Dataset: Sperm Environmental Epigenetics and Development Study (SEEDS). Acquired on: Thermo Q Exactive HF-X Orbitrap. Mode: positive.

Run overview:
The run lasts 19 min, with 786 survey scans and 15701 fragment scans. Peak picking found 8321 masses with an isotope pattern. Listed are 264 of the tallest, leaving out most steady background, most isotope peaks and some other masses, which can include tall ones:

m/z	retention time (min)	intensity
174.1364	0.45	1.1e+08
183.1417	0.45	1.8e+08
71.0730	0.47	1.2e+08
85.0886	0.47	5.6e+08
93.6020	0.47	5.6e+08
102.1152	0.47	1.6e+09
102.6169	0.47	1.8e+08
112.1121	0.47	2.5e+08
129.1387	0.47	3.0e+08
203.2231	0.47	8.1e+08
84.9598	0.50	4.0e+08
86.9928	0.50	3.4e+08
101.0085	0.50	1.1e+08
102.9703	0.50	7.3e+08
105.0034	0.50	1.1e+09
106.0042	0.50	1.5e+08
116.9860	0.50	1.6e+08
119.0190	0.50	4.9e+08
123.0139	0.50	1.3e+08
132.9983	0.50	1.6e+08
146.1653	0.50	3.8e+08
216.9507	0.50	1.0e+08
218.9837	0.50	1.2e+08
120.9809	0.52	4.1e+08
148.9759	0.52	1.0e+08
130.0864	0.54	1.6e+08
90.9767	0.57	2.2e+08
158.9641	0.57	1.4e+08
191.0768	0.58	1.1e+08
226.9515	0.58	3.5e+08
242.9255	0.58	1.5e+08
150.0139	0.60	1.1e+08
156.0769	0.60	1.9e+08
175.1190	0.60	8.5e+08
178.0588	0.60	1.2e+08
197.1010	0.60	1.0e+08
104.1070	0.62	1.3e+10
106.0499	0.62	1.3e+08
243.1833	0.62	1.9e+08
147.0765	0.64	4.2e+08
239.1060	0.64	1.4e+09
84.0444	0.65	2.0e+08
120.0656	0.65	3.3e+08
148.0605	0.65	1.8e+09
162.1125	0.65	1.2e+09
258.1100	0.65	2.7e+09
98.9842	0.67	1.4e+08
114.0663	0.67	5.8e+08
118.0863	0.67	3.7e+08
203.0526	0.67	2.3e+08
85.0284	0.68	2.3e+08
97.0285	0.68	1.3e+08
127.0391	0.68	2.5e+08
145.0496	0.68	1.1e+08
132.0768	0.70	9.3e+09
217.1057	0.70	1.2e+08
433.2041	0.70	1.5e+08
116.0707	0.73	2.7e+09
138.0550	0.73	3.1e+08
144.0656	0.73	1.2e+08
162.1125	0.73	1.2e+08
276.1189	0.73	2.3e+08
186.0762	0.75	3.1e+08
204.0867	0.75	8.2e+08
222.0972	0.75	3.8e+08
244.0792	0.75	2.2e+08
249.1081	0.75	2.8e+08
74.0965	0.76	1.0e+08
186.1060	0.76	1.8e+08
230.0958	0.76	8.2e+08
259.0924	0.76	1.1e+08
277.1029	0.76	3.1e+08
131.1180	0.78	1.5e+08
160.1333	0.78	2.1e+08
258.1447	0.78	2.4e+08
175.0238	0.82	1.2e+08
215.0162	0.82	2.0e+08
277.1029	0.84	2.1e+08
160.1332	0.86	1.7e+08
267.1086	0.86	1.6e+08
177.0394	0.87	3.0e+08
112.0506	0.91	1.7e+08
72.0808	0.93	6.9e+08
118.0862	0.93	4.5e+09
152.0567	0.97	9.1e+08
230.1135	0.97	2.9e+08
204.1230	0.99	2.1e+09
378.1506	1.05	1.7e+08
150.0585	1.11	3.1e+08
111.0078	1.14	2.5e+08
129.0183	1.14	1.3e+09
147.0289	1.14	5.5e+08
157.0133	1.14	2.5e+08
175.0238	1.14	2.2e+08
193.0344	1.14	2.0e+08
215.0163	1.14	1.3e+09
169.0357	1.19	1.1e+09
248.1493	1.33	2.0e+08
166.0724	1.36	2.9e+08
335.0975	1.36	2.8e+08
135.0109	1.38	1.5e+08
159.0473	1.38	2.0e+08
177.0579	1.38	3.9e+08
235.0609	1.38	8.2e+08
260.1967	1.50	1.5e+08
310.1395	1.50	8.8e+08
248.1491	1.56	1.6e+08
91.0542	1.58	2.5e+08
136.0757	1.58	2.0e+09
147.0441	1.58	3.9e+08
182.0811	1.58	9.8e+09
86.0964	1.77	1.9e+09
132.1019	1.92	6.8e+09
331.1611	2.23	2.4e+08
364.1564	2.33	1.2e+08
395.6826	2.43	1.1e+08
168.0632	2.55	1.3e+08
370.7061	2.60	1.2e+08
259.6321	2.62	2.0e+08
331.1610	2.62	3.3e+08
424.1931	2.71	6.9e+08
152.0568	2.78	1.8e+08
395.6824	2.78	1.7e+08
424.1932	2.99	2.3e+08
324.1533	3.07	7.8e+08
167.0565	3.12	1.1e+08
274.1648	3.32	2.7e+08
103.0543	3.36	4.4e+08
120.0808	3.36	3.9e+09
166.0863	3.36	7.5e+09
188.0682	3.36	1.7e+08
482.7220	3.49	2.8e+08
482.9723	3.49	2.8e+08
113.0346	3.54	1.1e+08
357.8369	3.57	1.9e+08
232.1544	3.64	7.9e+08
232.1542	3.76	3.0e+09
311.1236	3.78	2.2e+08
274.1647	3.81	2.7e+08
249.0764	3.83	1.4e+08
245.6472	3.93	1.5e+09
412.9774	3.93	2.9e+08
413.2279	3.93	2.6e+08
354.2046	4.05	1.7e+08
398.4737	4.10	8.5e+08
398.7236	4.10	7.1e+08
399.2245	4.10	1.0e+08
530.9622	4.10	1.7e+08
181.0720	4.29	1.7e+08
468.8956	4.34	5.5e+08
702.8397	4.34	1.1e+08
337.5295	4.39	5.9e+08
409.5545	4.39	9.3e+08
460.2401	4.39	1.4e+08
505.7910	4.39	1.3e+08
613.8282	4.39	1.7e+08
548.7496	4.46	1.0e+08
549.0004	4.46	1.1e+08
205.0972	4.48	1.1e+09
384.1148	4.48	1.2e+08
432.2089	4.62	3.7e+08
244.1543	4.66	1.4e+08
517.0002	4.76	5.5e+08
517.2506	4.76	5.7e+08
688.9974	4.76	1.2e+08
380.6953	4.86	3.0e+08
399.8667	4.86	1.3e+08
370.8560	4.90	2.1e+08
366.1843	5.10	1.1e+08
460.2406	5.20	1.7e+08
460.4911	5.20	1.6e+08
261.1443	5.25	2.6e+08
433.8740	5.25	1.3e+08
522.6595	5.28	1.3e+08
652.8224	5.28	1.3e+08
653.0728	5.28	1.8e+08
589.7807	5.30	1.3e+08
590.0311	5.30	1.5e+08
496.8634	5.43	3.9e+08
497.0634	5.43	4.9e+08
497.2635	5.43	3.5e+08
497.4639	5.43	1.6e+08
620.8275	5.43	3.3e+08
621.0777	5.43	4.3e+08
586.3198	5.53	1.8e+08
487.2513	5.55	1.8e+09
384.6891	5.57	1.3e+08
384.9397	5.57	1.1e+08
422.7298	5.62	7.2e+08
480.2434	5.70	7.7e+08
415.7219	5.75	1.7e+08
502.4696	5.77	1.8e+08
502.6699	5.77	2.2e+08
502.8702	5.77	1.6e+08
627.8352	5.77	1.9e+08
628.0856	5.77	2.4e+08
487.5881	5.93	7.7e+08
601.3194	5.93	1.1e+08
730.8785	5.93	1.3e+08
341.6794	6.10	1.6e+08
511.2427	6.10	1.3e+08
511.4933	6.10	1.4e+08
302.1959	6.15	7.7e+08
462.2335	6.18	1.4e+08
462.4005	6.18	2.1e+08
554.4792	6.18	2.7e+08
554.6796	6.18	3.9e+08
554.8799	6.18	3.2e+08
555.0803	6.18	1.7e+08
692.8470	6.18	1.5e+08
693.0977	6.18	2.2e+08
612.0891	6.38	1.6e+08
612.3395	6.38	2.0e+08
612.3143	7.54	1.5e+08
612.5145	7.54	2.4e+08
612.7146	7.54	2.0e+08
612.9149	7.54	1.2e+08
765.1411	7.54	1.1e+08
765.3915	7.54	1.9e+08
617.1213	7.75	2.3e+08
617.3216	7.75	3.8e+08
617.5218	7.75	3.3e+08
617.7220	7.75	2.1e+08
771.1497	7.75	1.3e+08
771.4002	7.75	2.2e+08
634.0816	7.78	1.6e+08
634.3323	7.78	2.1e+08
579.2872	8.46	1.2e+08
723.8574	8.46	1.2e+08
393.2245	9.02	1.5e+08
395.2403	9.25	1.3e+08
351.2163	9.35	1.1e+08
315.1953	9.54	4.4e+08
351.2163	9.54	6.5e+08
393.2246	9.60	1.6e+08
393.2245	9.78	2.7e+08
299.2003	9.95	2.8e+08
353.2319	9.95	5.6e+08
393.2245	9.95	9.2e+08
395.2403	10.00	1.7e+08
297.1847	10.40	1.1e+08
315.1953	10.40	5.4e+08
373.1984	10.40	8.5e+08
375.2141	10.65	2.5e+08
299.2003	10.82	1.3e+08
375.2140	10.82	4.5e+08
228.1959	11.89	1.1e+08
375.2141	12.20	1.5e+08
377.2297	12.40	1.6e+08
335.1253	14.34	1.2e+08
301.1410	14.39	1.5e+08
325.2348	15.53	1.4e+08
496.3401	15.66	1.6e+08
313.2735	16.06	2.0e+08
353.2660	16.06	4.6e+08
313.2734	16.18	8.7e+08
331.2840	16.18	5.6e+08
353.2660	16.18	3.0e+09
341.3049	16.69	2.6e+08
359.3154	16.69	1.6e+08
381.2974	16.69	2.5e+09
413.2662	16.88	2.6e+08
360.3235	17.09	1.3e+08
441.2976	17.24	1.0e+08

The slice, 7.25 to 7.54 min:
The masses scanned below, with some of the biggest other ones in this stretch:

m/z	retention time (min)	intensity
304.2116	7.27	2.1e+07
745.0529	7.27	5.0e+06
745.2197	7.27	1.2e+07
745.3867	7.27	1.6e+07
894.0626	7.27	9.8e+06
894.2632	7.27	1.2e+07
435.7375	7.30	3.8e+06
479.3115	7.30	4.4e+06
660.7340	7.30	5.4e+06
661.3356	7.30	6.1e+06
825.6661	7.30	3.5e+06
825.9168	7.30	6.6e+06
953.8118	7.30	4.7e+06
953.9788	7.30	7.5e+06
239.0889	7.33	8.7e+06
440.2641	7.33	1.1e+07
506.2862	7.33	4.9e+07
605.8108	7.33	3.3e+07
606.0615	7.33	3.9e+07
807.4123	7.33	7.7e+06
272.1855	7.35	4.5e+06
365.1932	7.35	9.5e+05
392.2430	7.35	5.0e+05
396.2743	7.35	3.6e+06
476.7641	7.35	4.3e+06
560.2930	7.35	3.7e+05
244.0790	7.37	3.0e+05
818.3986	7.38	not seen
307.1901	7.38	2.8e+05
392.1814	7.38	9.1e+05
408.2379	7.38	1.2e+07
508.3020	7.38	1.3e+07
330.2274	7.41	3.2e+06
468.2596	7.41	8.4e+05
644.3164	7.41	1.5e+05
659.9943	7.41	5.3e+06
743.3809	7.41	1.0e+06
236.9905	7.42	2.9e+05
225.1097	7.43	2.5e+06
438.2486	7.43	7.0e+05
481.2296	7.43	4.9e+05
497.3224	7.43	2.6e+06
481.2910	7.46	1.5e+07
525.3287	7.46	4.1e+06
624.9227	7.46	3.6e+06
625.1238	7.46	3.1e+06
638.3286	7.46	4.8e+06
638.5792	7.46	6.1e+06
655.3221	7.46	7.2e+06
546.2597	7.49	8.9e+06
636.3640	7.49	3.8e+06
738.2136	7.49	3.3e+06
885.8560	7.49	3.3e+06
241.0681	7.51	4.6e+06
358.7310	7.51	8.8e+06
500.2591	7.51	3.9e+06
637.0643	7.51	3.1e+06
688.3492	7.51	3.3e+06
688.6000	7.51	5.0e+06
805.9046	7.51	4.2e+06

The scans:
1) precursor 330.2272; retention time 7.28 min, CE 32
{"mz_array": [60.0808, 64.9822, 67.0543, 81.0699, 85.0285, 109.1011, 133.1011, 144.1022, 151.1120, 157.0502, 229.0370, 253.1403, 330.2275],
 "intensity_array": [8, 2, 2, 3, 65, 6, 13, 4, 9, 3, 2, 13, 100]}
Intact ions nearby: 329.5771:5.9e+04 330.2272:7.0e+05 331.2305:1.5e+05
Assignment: [M+H]+ of CAR 10:1;O, C17H31NO5 (rule-based lipid annotation).
Annotated peaks:
60.0808 C3H10N+
81.0699 C6H9+
85.0285 C4H5O2+
109.1011 C8H13+
133.1011 C10H13+
144.1022 C7H14NO2+
151.1120 C10H15O+
157.0502 C7H9O4+
330.2275 C17H32NO5+ precursor

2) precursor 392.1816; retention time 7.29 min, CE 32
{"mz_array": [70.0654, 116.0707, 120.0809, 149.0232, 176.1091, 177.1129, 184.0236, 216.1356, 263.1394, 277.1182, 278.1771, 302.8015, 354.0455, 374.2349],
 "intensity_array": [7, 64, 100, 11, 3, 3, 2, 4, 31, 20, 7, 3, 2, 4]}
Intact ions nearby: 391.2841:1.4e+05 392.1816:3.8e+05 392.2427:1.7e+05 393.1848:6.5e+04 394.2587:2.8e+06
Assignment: C19H26N3O6+; most likely C19H25N3O6 as [M+H]+. No structure assigned. Estimated probability 0.99.
Annotated peaks:
70.0654 C4H8N+
116.0707 C5H10NO2+
120.0809 C8H10N+
149.0232 C8H5O3+
263.1394 C14H19N2O3+
277.1182 C14H17N2O4+
Ranked candidates for C19H25N3O6 [M+H]+:
20% NC(CCC(=O)NC(Cc1ccccc1)C(=O)N1CCCC1C(=O)O)C(=O)O (in silico)
80% other

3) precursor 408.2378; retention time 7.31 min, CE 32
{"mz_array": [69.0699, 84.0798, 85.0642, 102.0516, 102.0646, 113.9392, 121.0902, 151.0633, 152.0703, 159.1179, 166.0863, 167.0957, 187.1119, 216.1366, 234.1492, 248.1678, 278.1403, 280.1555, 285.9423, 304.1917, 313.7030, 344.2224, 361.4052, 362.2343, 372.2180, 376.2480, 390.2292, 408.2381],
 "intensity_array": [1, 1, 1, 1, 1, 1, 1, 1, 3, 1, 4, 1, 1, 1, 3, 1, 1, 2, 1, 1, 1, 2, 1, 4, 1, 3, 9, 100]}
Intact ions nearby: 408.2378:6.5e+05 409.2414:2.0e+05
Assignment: C22H34NO6+; most likely C22H33NO6 as [M+H]+. No structure assigned. Estimated probability 0.72.
Annotated peaks:
69.0699 C5H9+
85.0642 C5H9O+
151.0633 C8H9NO2+•
152.0703 C8H10NO2+
159.1179 C12H15+
166.0863 C9H12NO2+
187.1119 C13H15O+
234.1492 C14H20NO2+
280.1555 C15H22NO4+
304.1917 C18H26NO3+
344.2224 C21H30NO3+ loss of CH2O2 + H2O
362.2343 C21H32NO4+ loss of CH2O2
372.2180 C22H30NO4+ loss of 2 H2O
390.2292 C22H32NO5+ loss of H2O
408.2381 C22H34NO6+ precursor

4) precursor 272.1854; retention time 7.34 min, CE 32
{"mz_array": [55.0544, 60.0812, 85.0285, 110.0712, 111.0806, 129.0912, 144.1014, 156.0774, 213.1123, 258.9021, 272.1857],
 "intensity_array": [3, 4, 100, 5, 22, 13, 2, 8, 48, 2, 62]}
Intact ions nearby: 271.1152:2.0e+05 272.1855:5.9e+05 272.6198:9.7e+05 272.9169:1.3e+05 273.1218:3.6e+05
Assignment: Ion formula C14H26NO4+; adduct and structure open. Estimated probability 0.99.
Annotated peaks:
85.0285 C4H5O2+
111.0806 C7H11O+
129.0912 C7H13O2+
213.1123 C11H17O4+ loss of C3H9N
272.1857 C14H26NO4+ precursor

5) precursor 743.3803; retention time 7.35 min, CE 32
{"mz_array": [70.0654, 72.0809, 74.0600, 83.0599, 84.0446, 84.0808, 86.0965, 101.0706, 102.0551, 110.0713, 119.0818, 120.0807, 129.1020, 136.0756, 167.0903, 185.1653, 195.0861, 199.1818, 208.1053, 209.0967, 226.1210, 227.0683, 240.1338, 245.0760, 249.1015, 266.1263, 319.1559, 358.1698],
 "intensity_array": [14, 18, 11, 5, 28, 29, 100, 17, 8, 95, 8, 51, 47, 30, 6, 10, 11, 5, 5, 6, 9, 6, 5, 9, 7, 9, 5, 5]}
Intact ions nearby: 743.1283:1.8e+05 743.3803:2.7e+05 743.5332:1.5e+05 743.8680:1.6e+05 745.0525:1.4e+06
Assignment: Small ions: 136.0756 C8H10NO+, 129.1020 C6H13N2O+, 120.0807 C8H10N+, 119.0818 C4H11N2O2+, 110.0713 C5H8N3+, 102.0551 C4H8NO2+, 101.0706 C4H9N2O+, 86.0965 C5H12N+, 84.0808 C5H10N+, 84.0446 C4H6NO+, 83.0599 C4H7N2+, 74.0600 C3H8NO+, 72.0809 C4H10N+, 70.0654 C4H8N+. Often a marker: 136.0756 (tyrosine immonium), 120.0807 (phenylalanine immonium), 110.0713 (histidine immonium); isomers are possible. No formula scored well. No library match. The spectrum may be mixed.

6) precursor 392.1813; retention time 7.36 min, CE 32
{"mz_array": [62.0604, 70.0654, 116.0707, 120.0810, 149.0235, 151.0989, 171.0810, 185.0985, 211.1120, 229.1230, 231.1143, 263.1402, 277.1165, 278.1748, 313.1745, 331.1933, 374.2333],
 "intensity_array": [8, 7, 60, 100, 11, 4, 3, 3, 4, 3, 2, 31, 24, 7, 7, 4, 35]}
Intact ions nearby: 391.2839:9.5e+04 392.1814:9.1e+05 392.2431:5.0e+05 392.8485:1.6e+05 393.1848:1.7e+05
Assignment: C19H26N3O6+; most likely C19H25N3O6 as [M+H]+. No structure assigned. Estimated probability 0.97.
Annotated peaks:
62.0604 C2H8NO+
70.0654 C4H8N+
116.0707 C5H10NO2+
120.0810 C8H10N+
149.0235 C8H5O3+
263.1402 C14H19N2O3+
278.1748 C16H24NO3+
Ranked candidates for C19H25N3O6 [M+H]+:
20% NC(CCC(=O)NC(Cc1ccccc1)C(=O)N1CCCC1C(=O)O)C(=O)O (in silico)
80% other

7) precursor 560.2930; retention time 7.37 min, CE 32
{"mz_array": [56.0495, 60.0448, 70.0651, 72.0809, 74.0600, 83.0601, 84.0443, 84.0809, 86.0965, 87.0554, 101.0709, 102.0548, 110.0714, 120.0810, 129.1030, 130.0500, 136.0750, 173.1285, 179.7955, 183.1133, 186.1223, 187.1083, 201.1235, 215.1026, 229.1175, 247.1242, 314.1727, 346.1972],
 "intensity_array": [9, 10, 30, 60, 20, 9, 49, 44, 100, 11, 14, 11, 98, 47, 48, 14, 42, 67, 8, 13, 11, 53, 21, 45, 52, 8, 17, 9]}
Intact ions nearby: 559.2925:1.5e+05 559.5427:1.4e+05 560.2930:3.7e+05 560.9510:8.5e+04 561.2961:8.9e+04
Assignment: C24H42N5O10+; most likely C24H41N5O10 as [M+H]+. No structure assigned. Estimated probability 0.99.
Annotated peaks:
56.0495 C3H6N+
60.0448 C2H6NO+
70.0651 C4H8N+
72.0809 C4H10N+
74.0600 C3H8NO+
83.0601 C4H7N2+
84.0443 C4H6NO+
84.0809 C5H10N+
86.0965 C5H12N+
87.0554 C3H7N2O+
101.0709 C4H9N2O+
102.0548 C4H8NO2+
110.0714 C5H8N3+
120.0810 C8H10N+
129.1030 C6H13N2O+
130.0500 C5H8NO3+
136.0750 C8H10NO+
173.1285 C8H17N2O2+
183.1133 C9H15N2O2+
187.1083 C8H15N2O3+
201.1235 C9H17N2O3+
215.1026 C9H15N2O4+
314.1727 C16H26O6+•
346.1972 C15H28N3O6+

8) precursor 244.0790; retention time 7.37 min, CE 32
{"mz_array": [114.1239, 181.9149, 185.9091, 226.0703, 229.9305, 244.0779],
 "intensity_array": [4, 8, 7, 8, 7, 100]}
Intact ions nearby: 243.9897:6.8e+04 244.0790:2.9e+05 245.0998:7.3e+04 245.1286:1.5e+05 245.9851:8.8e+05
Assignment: Best ion formula, uncertain: C8H15NNaO6+. This scan alone may not settle the call.

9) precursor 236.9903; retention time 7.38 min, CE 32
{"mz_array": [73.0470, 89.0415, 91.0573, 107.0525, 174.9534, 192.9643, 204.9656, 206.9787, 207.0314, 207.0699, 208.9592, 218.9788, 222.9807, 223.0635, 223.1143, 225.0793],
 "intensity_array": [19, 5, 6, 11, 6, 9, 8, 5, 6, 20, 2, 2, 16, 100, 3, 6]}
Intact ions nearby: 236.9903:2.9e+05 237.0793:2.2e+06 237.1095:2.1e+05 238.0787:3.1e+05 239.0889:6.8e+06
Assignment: Likely siloxane background ion. Estimated probability 0.95. The spectrum may be mixed.

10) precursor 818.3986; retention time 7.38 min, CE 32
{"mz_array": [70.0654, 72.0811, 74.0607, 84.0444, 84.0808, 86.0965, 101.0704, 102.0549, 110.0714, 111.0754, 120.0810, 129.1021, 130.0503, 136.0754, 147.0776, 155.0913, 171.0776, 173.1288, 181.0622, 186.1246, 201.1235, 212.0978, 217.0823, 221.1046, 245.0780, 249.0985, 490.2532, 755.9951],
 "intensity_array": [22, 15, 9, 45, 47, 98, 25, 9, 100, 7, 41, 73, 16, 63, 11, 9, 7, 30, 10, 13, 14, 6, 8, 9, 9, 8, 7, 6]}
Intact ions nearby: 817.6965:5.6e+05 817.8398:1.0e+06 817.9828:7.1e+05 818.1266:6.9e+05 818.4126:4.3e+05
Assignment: Small ions: 173.1288 C8H17N2O2+, 130.0503 C5H8NO3+, 129.1021 C6H13N2O+, 120.0810 C8H10N+, 110.0714 C5H8N3+, 102.0549 C4H8NO2+, 86.0965 C5H12N+, 84.0808 C5H10N+, 84.0444 C4H6NO+, 74.0607 C3H8NO+, 72.0811 C4H10N+, 70.0654 C4H8N+. Often a marker: 120.0810 (phenylalanine immonium), 110.0714 (histidine immonium), 86.0965 (leucine or isoleucine immonium); isomers are possible. No formula scored well. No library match.

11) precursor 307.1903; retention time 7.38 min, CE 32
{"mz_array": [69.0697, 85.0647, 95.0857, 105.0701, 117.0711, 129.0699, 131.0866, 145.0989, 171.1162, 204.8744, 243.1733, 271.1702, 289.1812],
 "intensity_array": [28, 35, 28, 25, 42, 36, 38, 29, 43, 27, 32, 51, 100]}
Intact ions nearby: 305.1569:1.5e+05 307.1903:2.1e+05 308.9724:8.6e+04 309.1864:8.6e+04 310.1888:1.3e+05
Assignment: Mass differences fit 2 H2O to 271.1702, CH2O2 + H2O to 243.1733. Small ions: 129.0699 C10H9+, 105.0701 C8H9+, 95.0857 C7H11+, 85.0647 C5H9O+, 69.0697 C5H9+. No formula scored well. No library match.

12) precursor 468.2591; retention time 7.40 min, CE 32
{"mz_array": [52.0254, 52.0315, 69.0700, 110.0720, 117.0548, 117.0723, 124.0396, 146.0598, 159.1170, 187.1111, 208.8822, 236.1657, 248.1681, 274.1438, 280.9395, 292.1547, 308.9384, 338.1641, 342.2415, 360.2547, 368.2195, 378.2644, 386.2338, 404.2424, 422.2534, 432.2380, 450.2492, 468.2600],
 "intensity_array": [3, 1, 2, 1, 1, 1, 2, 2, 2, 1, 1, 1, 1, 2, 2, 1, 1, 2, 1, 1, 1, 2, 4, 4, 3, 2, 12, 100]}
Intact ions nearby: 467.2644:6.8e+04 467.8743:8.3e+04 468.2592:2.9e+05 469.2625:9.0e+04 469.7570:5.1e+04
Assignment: Best ion formula, uncertain: C24H38NO8+. Estimated probability 0.78.
Annotated peaks:
69.0700 C5H9+
117.0548 C5H9O3+
124.0396 C6H6NO2+
146.0598 C9H8NO+
159.1170 C12H15+
187.1111 C13H15O+
236.1657 C14H22NO2+
274.1438 C16H20NO3+
292.1547 C16H22NO4+
360.2547 C22H34NO3+
368.2195 C20H32O6+•
378.2644 C22H36NO4+ loss of C2H2O4
386.2338 C23H32NO4+
404.2424 C23H34NO5+ loss of CH2O2 + H2O
422.2534 C23H36NO6+ loss of CH2O2
432.2380 C24H34NO6+ loss of 2 H2O
450.2492 C24H36NO7+ loss of H2O
468.2600 C24H38NO8+ precursor

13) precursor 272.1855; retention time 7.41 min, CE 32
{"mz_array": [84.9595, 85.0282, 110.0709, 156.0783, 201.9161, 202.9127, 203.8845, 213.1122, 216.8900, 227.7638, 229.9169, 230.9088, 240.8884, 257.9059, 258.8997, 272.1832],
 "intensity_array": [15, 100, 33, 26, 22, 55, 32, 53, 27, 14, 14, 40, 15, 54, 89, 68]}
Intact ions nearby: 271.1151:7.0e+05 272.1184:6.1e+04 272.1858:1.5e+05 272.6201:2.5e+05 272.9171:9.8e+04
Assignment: Mass differences fit C3H9N to 213.1122. Small ions: 110.0709 C5H8N3+, 85.0282 C4H5O2+. Often a marker: 110.0709 (histidine immonium); isomers are possible. No formula scored well. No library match. The spectrum may be mixed.

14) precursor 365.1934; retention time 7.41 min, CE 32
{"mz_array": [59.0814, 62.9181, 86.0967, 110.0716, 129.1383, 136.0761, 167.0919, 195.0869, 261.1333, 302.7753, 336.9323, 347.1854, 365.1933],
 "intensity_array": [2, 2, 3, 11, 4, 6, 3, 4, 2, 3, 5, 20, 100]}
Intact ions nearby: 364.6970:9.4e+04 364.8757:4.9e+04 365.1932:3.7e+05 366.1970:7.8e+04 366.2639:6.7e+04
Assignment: Small ions: 136.0761 C8H10NO+, 129.1383 C7H17N2+, 110.0716 C5H8N3+, 86.0967 C5H12N+. Often a marker: 136.0761 (tyrosine immonium), 110.0716 (histidine immonium); isomers are possible. No formula scored well. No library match.

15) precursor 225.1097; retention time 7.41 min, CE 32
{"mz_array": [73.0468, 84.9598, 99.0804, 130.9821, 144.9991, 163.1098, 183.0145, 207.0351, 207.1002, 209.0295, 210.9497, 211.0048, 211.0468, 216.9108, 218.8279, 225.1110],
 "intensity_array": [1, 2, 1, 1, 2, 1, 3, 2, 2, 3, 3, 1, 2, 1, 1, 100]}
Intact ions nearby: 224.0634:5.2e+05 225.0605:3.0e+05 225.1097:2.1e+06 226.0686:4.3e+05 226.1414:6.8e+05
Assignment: Best ion formula, uncertain: C10H18NaO4+. The call may need more than this one scan.

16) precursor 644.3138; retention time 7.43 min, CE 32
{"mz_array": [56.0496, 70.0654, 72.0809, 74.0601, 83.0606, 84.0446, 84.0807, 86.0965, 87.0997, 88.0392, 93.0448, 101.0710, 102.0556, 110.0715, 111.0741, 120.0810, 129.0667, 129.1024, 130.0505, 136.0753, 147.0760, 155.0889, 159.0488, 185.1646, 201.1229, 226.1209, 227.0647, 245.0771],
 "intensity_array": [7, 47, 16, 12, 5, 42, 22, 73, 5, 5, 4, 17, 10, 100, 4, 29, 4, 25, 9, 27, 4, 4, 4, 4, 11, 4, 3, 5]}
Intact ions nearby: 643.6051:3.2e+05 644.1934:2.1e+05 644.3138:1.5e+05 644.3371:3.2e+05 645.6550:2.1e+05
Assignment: Small ions: 130.0505 C5H8NO3+, 129.1024 C6H13N2O+, 120.0810 C8H10N+, 110.0715 C5H8N3+, 102.0556 C4H8NO2+, 101.0710 C4H9N2O+, 86.0965 C5H12N+, 84.0807 C5H10N+, 84.0446 C4H6NO+, 83.0606 C4H7N2+, 74.0601 C3H8NO+, 72.0809 C4H10N+, 70.0654 C4H8N+, 56.0496 C3H6N+. Often a marker: 120.0810 (phenylalanine immonium), 110.0715 (histidine immonium), 86.0965 (leucine or isoleucine immonium); isomers are possible. Ranked ion formulas (unconfirmed): C28H46N5O12+ 0.36. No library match. The spectrum may be mixed.

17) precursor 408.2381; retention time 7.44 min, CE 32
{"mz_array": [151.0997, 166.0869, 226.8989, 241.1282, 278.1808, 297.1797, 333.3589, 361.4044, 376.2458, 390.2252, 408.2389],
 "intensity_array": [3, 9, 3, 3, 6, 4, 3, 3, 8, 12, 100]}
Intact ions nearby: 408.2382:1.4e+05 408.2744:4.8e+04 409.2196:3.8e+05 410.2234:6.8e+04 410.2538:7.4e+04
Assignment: Ion formula C22H34NO6+; adduct and structure open. This scan alone may not settle the call.

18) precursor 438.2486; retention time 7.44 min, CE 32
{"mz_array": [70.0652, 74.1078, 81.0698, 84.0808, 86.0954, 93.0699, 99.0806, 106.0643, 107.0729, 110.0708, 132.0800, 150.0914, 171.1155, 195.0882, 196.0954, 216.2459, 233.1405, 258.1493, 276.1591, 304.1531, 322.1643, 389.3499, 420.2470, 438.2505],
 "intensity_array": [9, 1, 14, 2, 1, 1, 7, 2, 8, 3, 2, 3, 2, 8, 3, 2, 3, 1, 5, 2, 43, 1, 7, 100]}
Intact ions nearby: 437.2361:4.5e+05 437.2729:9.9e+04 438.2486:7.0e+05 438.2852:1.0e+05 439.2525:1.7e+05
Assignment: Best ion formula, uncertain: C23H36NO7+. Estimated probability 0.51.
Annotated peaks:
70.0652 C4H8N+
81.0698 C6H9+
84.0808 C5H10N+
99.0806 C6H11O+
106.0643 C7H8N+
107.0729 C7H9N+•
132.0800 C9H10N+
150.0914 C9H12NO+
195.0882 C10H13NO3+•
276.1591 C16H22NO3+
322.1643 C17H24NO5+
438.2505 C23H36NO7+ precursor

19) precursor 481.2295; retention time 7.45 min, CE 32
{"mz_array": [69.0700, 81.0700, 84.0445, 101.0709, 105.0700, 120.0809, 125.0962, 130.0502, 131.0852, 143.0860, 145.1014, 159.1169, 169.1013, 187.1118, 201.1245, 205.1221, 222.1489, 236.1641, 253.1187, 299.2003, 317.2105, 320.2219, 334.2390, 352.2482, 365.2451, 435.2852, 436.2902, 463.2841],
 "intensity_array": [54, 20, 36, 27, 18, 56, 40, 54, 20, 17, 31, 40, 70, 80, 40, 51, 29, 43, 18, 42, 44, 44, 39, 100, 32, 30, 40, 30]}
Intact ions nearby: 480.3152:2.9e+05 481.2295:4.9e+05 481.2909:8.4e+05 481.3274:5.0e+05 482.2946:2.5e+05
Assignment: C22H33N4O8+; most likely C22H32N4O8 as [M+H]+. No structure assigned. This scan alone may not settle the call. Estimated probability 0.92. The spectrum may be mixed.
Annotated peaks:
69.0700 C5H9+
81.0700 C6H9+
84.0445 C4H6NO+
101.0709 C4H9N2O+
105.0700 C8H9+
120.0809 C8H10N+
125.0962 C8H13O+
130.0502 C5H8NO3+
131.0852 C10H11+
143.0860 C11H11+
145.1014 C11H13+
159.1169 C12H15+
169.1013 C13H13+
187.1118 C13H15O+
201.1245 C9H17N2O3+
205.1221 C13H17O2+
222.1489 C13H20NO2+
236.1641 C14H22NO2+
253.1187 C12H17N2O4+
299.2003 C20H27O2+
317.2105 C20H29O3+
320.2219 C19H30NO3+
334.2390 C20H32NO3+
365.2451 C20H33N2O4+

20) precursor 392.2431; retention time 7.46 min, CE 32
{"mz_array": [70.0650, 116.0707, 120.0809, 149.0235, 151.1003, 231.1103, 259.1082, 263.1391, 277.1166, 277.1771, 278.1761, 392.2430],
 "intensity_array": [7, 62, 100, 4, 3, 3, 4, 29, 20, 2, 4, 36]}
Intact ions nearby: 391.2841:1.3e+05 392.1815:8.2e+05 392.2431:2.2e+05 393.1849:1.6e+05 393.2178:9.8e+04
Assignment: Best ion formula, uncertain: C22H34NO5+. Estimated probability 0.51. The spectrum may be mixed.
Annotated peaks:
70.0650 C4H8N+
116.0707 C5H10NO2+
120.0809 C8H10N+
278.1761 C16H24NO3+
392.2430 C22H34NO5+ precursor

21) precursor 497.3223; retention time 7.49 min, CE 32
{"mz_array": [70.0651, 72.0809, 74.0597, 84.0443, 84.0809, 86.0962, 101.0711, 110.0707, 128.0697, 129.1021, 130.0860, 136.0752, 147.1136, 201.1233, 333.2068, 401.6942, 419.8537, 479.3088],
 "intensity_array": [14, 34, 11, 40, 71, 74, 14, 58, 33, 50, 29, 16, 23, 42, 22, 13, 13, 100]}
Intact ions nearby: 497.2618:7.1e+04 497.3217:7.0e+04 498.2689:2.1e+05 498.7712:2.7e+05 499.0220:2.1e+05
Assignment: Best ion formula, uncertain: C26H45N2O7+. This scan alone may not settle the call. Estimated probability 0.81. The spectrum may be mixed.
Annotated peaks:
70.0651 C4H8N+
72.0809 C4H10N+
74.0597 C3H8NO+
84.0443 C4H6NO+
84.0809 C5H10N+
86.0962 C5H12N+
101.0711 C4H9N2O+
129.1021 C6H13N2O+
130.0860 C6H12NO2+
136.0752 C8H10NO+
147.1136 C6H15N2O2+
201.1233 C9H17N2O3+
333.2068 C20H29O4+

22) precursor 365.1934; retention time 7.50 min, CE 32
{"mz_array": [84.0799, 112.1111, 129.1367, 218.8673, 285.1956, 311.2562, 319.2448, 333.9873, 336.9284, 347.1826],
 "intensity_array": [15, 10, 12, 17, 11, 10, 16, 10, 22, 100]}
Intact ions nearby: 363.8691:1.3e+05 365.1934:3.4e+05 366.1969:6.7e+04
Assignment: Mass differences fit H2O to 347.1826. No formula scored well. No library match.

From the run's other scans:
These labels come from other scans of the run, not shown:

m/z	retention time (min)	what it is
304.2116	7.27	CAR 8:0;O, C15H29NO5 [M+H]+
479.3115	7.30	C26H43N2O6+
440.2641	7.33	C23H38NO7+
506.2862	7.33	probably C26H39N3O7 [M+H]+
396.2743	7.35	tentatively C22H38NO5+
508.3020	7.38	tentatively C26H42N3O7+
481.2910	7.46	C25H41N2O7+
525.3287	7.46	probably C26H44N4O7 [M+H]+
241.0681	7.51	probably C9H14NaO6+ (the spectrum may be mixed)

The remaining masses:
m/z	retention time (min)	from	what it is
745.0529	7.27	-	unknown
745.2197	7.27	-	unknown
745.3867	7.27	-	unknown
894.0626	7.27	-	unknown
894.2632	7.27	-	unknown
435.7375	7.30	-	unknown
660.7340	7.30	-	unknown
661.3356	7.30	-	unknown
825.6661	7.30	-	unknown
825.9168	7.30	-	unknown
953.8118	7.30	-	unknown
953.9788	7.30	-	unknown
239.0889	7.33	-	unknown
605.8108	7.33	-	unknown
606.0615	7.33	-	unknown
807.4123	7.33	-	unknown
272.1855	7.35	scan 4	C14H26NO4+
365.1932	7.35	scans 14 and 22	unknown
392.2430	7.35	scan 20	tentatively C22H34NO5+ (the spectrum may be mixed)
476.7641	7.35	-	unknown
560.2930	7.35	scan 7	probably C24H41N5O10 [M+H]+
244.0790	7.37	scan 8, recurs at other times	tentatively C8H15NNaO6+ (perhaps background, or a peak's tail)
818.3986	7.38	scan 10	unknown
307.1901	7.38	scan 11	unknown
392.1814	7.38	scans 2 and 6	probably C19H25N3O6 [M+H]+
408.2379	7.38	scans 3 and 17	probably C22H33NO6 [M+H]+
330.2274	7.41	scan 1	CAR 10:1;O, C17H31NO5 [M+H]+
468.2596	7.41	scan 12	tentatively C24H38NO8+
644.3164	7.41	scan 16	unknown
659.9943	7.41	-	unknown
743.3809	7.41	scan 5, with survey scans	probably an isotope peak of 742.8790
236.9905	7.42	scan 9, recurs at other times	probably a siloxane background ion (perhaps background, or a peak's tail)
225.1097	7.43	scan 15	tentatively C10H18NaO4+
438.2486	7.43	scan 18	tentatively C23H36NO7+
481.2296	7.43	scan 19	probably C22H32N4O8 [M+H]+ (the spectrum may be mixed)
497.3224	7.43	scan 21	tentatively C26H45N2O7+ (the spectrum may be mixed)
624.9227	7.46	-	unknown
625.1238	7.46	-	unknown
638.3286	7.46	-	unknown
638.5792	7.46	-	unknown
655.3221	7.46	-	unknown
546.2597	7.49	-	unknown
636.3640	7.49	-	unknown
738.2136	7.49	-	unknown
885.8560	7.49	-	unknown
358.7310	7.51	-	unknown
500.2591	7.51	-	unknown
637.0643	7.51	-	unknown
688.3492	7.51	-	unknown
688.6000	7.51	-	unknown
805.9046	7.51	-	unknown